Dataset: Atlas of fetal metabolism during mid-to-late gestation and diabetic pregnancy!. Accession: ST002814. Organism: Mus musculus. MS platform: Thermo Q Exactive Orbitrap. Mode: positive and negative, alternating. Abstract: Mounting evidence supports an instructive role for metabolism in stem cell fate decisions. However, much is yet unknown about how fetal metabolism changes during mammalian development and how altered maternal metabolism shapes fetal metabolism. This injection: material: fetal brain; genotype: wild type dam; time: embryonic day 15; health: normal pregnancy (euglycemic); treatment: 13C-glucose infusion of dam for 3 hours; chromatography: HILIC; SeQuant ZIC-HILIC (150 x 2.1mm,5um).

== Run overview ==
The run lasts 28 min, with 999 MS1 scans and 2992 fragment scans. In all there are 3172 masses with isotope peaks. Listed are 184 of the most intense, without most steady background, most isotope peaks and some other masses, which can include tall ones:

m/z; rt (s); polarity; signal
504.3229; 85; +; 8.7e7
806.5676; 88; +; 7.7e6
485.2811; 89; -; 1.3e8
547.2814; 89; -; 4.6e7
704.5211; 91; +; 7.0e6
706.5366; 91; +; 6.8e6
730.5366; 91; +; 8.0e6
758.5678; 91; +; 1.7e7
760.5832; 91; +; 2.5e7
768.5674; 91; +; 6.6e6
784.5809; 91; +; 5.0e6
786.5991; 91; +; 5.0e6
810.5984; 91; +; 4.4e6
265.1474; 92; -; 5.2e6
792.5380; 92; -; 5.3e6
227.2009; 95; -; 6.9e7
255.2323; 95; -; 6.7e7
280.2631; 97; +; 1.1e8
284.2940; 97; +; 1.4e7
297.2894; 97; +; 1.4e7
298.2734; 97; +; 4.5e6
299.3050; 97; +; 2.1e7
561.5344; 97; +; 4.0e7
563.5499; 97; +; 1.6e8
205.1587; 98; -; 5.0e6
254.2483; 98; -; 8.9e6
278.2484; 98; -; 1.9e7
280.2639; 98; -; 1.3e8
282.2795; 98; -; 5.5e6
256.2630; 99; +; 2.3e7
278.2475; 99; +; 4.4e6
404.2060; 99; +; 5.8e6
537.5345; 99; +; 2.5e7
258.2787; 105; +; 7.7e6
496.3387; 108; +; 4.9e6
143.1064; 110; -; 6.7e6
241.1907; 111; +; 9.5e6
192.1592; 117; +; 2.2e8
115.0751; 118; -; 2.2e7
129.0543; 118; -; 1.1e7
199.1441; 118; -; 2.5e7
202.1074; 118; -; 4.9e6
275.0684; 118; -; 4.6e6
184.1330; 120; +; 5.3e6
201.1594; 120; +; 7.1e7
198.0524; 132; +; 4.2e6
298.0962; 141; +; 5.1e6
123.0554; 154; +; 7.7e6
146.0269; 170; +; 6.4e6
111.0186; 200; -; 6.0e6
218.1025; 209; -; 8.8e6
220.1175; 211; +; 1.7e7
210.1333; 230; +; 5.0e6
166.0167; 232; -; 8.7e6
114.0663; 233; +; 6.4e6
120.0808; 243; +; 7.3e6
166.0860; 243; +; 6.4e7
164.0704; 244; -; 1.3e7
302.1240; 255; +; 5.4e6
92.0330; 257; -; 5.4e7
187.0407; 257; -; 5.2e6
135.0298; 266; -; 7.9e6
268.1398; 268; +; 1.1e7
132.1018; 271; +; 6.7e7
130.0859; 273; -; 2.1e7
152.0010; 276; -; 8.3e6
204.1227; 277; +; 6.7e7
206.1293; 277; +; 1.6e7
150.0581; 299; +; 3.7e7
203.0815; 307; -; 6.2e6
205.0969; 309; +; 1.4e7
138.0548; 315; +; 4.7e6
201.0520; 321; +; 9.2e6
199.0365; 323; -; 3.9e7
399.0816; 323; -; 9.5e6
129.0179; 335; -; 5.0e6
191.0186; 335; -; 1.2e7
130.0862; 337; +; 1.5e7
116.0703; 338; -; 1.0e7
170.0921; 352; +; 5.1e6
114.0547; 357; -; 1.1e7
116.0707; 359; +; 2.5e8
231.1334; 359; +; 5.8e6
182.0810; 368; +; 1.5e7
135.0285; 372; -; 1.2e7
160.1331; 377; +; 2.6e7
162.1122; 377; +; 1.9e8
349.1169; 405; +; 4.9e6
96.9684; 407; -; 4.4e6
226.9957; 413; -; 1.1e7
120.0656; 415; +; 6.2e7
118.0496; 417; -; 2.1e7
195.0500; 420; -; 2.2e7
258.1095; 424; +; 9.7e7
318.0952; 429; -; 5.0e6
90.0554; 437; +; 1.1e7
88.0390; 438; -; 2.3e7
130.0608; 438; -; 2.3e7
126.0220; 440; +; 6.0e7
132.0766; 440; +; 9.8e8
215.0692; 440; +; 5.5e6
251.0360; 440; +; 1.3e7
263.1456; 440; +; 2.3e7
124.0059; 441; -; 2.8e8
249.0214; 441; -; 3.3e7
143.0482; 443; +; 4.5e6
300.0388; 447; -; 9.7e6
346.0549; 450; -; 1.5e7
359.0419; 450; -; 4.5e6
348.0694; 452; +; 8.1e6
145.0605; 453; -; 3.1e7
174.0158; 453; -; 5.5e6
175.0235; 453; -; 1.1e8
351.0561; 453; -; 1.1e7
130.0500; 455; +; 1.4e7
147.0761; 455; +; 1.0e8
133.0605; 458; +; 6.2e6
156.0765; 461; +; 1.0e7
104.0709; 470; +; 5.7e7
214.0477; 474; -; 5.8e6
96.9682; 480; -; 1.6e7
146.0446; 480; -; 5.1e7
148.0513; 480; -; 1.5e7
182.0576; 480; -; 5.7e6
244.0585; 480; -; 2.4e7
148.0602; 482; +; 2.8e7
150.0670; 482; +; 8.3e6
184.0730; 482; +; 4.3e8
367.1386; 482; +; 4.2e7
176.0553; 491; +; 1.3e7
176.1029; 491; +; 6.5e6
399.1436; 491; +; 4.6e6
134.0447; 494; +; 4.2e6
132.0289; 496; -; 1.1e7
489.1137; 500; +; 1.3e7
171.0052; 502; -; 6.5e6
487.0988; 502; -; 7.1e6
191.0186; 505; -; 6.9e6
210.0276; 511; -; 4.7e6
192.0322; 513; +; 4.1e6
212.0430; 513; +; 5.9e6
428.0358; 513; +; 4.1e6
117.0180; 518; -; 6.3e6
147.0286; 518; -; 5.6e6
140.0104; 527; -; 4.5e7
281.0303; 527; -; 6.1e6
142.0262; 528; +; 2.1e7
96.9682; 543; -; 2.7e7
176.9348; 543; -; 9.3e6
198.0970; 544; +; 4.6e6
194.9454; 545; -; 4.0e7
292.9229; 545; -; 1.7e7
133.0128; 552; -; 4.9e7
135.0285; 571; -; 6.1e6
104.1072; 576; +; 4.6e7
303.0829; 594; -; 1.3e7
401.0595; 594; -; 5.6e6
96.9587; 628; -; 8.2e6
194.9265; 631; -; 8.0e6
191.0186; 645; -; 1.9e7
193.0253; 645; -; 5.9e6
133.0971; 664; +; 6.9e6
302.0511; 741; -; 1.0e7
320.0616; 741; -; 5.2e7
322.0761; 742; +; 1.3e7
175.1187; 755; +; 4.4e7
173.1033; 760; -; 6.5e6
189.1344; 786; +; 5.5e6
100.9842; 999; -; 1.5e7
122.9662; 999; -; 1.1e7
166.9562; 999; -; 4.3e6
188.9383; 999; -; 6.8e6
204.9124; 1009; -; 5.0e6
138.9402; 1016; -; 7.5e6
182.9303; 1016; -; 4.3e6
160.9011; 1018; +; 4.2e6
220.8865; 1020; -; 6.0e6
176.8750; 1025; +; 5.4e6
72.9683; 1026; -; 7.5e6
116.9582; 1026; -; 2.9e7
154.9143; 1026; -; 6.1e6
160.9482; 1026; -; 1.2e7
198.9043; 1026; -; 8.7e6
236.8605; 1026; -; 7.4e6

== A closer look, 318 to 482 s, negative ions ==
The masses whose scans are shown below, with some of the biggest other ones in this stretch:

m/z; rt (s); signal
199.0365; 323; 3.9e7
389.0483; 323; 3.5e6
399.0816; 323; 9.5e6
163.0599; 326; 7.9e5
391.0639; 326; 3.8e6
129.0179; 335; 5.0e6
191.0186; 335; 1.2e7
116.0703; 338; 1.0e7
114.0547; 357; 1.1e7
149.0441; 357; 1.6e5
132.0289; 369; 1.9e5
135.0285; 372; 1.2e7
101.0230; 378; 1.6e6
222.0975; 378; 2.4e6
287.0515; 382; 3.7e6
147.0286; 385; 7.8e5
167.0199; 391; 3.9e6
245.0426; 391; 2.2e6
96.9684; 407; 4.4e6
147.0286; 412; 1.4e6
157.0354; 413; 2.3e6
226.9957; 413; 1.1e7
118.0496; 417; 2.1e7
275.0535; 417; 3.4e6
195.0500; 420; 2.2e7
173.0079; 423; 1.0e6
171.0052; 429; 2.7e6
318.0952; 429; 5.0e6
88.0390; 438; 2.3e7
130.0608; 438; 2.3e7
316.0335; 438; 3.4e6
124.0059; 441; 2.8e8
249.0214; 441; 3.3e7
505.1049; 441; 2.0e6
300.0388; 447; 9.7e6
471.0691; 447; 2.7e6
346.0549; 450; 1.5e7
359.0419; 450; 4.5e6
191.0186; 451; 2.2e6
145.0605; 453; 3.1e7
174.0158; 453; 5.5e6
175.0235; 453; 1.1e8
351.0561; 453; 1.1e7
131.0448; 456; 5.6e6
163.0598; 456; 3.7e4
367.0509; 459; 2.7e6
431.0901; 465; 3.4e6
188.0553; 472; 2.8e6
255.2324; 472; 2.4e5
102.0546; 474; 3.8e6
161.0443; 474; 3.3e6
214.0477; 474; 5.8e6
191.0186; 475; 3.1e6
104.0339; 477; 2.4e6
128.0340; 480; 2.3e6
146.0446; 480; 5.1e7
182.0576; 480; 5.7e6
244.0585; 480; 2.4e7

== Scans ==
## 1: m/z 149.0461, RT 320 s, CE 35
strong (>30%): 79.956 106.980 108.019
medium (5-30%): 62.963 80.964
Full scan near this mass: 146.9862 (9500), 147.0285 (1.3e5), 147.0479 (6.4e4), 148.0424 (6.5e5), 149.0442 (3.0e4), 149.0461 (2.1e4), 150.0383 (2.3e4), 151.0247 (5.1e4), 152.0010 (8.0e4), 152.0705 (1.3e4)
Ion formula probably C5H9O5-. This scan alone may not settle the call. Some main peaks are unassigned, so the spectrum may be mixed.

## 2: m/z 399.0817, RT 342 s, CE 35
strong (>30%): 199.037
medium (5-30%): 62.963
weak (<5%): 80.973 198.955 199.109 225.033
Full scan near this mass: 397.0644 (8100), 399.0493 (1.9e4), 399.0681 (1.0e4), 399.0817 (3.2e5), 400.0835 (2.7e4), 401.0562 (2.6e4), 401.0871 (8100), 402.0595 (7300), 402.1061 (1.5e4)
The ion at 199.037 would be the monomer if this is a proton-bound dimer. Formula candidates: C11H19N4O10S- 0.16.

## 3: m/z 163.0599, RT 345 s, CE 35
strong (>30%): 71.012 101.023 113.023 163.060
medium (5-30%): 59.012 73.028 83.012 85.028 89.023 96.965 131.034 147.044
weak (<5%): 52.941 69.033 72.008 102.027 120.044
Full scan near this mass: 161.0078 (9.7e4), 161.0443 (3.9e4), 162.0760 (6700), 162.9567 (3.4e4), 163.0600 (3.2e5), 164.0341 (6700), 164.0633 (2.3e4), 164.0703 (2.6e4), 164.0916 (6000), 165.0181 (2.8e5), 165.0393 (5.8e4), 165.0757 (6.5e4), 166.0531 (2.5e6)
The ion is C6H11O5-.

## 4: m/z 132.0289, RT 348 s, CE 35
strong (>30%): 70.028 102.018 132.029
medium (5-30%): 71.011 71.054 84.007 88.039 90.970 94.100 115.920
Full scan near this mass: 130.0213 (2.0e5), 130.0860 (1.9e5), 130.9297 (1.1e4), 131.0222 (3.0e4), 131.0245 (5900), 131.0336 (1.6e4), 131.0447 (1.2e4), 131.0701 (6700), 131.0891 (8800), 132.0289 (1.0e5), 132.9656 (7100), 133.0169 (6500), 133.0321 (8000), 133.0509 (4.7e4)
Losses from the precursor: CH2O to 102.018, CO2 to 88.039.

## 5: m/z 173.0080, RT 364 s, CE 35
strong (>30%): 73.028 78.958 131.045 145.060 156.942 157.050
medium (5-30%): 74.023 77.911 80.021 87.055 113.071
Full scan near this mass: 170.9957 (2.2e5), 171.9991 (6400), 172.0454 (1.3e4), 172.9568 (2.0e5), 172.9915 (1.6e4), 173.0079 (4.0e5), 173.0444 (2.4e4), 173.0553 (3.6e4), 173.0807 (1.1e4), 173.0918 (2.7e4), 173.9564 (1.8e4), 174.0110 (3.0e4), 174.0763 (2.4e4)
The ion is C6H5O6-. This scan alone may not settle the call. Some main peaks are unassigned, so the spectrum may be mixed.

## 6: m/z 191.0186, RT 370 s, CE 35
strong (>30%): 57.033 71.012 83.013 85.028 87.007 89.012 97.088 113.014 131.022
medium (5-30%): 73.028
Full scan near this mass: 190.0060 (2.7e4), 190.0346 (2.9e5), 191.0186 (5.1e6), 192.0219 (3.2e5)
Ion formula probably C6H7O7-. This scan alone may not settle the call. Some main peaks are unassigned, so the spectrum may be mixed.

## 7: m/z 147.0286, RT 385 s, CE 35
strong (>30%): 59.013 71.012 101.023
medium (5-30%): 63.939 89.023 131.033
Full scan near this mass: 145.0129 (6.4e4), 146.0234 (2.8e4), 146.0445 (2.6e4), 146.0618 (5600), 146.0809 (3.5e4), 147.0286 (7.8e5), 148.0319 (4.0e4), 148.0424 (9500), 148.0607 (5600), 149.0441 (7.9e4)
Ion formula probably C5H7O5-.

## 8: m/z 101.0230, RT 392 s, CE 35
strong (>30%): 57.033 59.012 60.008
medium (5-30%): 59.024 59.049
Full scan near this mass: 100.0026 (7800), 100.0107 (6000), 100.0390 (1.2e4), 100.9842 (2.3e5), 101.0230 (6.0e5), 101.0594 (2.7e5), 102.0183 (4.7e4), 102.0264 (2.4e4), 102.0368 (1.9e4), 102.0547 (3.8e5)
Losses from the precursor: C2H2O to 59.012, CO2 to 57.033.

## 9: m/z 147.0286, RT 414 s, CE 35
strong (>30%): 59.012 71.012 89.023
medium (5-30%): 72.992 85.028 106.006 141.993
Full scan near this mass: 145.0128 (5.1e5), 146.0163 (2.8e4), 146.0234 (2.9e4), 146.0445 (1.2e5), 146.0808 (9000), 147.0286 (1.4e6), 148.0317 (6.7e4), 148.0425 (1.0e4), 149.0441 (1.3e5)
Ion formula probably C5H7O5-.

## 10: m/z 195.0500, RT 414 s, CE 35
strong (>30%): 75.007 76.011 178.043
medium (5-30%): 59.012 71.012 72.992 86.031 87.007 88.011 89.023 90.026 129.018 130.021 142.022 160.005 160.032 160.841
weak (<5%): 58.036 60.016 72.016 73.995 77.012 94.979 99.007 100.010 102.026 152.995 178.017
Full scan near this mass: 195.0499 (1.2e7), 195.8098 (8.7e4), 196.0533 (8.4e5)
The ion is C6H11O7-. This scan alone may not settle the call. Some main peaks are unassigned, so the spectrum may be mixed.

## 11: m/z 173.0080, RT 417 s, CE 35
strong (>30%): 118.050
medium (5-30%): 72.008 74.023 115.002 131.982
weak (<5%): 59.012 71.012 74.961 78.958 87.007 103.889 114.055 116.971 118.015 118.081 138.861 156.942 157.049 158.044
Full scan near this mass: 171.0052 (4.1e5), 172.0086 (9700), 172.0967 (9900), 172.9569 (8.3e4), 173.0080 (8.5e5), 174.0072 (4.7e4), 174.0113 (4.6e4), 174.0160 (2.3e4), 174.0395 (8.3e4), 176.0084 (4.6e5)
The ion is C6H5O6-. This scan alone may not settle the call. Some main peaks are unassigned, so the spectrum may be mixed.

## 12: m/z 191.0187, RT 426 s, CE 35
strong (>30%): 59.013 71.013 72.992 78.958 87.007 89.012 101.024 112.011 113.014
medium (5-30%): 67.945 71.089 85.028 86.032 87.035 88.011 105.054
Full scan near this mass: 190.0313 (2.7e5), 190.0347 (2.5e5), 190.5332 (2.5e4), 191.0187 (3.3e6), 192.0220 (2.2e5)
Ion formula probably C6H7O7-. Some main peaks are unassigned, so the spectrum may be mixed.

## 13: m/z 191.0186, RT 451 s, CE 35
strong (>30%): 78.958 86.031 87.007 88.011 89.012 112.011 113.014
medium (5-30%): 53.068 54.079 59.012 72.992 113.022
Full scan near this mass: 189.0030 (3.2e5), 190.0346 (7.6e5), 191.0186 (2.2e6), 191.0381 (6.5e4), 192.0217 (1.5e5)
Ion formula probably C6H7O7-. Some main peaks are unassigned, so the spectrum may be mixed.

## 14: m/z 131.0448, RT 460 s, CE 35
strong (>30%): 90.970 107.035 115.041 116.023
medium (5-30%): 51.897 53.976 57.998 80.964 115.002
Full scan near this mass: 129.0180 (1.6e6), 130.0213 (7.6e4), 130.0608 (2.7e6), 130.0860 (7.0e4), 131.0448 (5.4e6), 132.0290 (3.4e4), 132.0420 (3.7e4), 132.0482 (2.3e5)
No annotation.

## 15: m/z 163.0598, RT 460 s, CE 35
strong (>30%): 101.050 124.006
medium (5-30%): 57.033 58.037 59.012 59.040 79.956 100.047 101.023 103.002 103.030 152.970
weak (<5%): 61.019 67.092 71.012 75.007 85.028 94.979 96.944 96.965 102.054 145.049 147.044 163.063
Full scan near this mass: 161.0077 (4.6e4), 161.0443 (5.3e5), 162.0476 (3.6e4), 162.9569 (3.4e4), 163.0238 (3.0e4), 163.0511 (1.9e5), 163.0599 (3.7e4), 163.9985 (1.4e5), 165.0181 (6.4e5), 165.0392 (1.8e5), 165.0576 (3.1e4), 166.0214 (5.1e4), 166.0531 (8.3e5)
Ion formula probably C6H11O5-. This spectrum alone may not be enough to confirm it. Some main peaks are unassigned, so the spectrum may be mixed. The spectrum may be mixed.

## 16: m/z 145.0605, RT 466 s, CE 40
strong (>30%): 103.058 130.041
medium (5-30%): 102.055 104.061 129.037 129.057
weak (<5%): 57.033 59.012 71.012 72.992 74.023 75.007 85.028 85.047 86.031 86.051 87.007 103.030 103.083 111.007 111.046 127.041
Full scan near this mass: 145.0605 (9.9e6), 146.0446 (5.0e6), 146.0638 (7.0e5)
The ion is C5H9N2O3-. This scan alone may not settle the call. Some main peaks are unassigned, so the spectrum may be mixed.

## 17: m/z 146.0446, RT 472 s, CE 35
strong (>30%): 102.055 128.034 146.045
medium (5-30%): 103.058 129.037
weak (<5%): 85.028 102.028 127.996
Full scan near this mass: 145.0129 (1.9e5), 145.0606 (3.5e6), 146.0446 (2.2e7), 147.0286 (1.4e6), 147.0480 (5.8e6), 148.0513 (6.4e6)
Losses from the precursor: H2O to 128.034, CO2 to 102.055.

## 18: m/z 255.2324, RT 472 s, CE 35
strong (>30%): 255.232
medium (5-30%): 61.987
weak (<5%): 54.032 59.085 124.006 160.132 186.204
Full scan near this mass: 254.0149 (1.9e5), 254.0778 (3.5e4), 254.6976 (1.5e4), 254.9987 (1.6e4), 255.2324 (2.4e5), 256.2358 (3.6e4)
Ion formula probably C16H31O2-.

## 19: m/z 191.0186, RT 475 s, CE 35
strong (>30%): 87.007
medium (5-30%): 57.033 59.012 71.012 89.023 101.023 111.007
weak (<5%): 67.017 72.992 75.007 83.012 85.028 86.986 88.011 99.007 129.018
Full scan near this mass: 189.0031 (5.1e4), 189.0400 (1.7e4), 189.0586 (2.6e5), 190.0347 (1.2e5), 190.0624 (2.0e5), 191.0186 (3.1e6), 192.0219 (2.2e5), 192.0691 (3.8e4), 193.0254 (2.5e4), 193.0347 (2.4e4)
C6H7O7-; most likely C6H8O7 as [M-H]-. No structure assigned.

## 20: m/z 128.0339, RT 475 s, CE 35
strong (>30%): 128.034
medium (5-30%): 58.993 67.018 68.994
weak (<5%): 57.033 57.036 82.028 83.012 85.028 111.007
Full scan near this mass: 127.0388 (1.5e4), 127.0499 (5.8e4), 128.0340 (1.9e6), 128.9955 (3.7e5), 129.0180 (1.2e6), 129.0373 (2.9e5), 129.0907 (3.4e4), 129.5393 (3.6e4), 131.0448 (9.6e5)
Losses from the precursor: NH3 to 111.007, HNCO to 85.028, CH3NO to 83.012, CH2O2 to 82.028. Small ions: 57.036 C3H5O-.

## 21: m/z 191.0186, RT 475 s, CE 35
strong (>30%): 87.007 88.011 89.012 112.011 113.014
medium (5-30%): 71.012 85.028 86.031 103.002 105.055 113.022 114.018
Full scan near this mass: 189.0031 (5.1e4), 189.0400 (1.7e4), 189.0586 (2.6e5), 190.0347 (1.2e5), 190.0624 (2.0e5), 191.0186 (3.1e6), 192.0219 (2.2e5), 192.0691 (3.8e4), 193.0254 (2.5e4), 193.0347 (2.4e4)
Ion formula probably C6H7O7-. Some main peaks are unassigned, so the spectrum may be mixed.

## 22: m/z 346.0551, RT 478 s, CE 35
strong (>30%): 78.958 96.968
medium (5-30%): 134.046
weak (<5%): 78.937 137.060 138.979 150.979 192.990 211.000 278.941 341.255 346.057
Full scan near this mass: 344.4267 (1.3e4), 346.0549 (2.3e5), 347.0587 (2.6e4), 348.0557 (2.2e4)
Ion formula probably C9H17NO11P-. Another ion of the same compound would help confirm this.

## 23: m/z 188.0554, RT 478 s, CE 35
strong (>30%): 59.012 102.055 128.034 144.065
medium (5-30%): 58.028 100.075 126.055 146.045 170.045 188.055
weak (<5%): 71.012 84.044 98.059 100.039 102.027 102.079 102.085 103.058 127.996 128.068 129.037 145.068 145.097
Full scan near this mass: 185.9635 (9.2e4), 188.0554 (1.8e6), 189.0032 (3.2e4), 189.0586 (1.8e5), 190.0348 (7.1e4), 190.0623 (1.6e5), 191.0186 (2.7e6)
The ion is C7H10NO5-. This scan alone may not settle the call.

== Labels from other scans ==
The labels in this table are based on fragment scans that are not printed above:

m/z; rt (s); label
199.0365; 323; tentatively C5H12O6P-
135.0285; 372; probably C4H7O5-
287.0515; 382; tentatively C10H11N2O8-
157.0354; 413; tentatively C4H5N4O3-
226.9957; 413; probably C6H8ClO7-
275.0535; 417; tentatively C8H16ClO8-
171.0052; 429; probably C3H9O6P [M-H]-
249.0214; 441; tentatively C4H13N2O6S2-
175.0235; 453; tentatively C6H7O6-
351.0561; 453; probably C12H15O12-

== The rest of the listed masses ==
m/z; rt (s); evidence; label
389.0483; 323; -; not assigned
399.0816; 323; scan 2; not assigned
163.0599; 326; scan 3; probably C6H11O5-
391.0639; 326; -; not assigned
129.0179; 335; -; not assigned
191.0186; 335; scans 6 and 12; tentatively C6H7O7- (the spectrum may be mixed)
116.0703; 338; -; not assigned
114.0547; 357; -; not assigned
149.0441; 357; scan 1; tentatively C5H9O5- (the spectrum may be mixed)
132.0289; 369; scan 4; not assigned
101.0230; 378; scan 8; not assigned
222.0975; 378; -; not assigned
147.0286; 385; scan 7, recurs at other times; tentatively C5H7O5- (perhaps background, or a peak's tail)
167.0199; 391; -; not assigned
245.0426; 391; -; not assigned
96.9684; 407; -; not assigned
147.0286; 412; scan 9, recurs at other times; tentatively C5H7O5- (perhaps background, or a peak's tail)
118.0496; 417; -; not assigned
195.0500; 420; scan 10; probably C6H11O7- (the spectrum may be mixed)
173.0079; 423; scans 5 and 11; probably C6H5O6- (the spectrum may be mixed)
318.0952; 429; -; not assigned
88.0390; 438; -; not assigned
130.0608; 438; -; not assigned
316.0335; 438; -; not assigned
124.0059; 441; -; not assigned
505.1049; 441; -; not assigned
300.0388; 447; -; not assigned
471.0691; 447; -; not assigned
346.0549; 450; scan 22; tentatively C9H17NO11P-
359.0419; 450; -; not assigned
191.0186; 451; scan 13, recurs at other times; tentatively C6H7O7- (the spectrum may be mixed) (perhaps background, or a peak's tail)
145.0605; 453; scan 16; probably C5H9N2O3- (the spectrum may be mixed)
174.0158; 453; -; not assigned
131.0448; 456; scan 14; not assigned
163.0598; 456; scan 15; tentatively C6H11O5- (the spectrum may be mixed)
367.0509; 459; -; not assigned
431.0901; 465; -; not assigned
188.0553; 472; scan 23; probably C7H10NO5-
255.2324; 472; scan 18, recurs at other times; tentatively C16H31O2- (perhaps background, or a peak's tail)
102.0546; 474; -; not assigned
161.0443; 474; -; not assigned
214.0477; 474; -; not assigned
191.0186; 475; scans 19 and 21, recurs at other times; probably C6H8O7 [M-H]- (perhaps background, or a peak's tail)
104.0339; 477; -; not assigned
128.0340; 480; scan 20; not assigned
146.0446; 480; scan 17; not assigned
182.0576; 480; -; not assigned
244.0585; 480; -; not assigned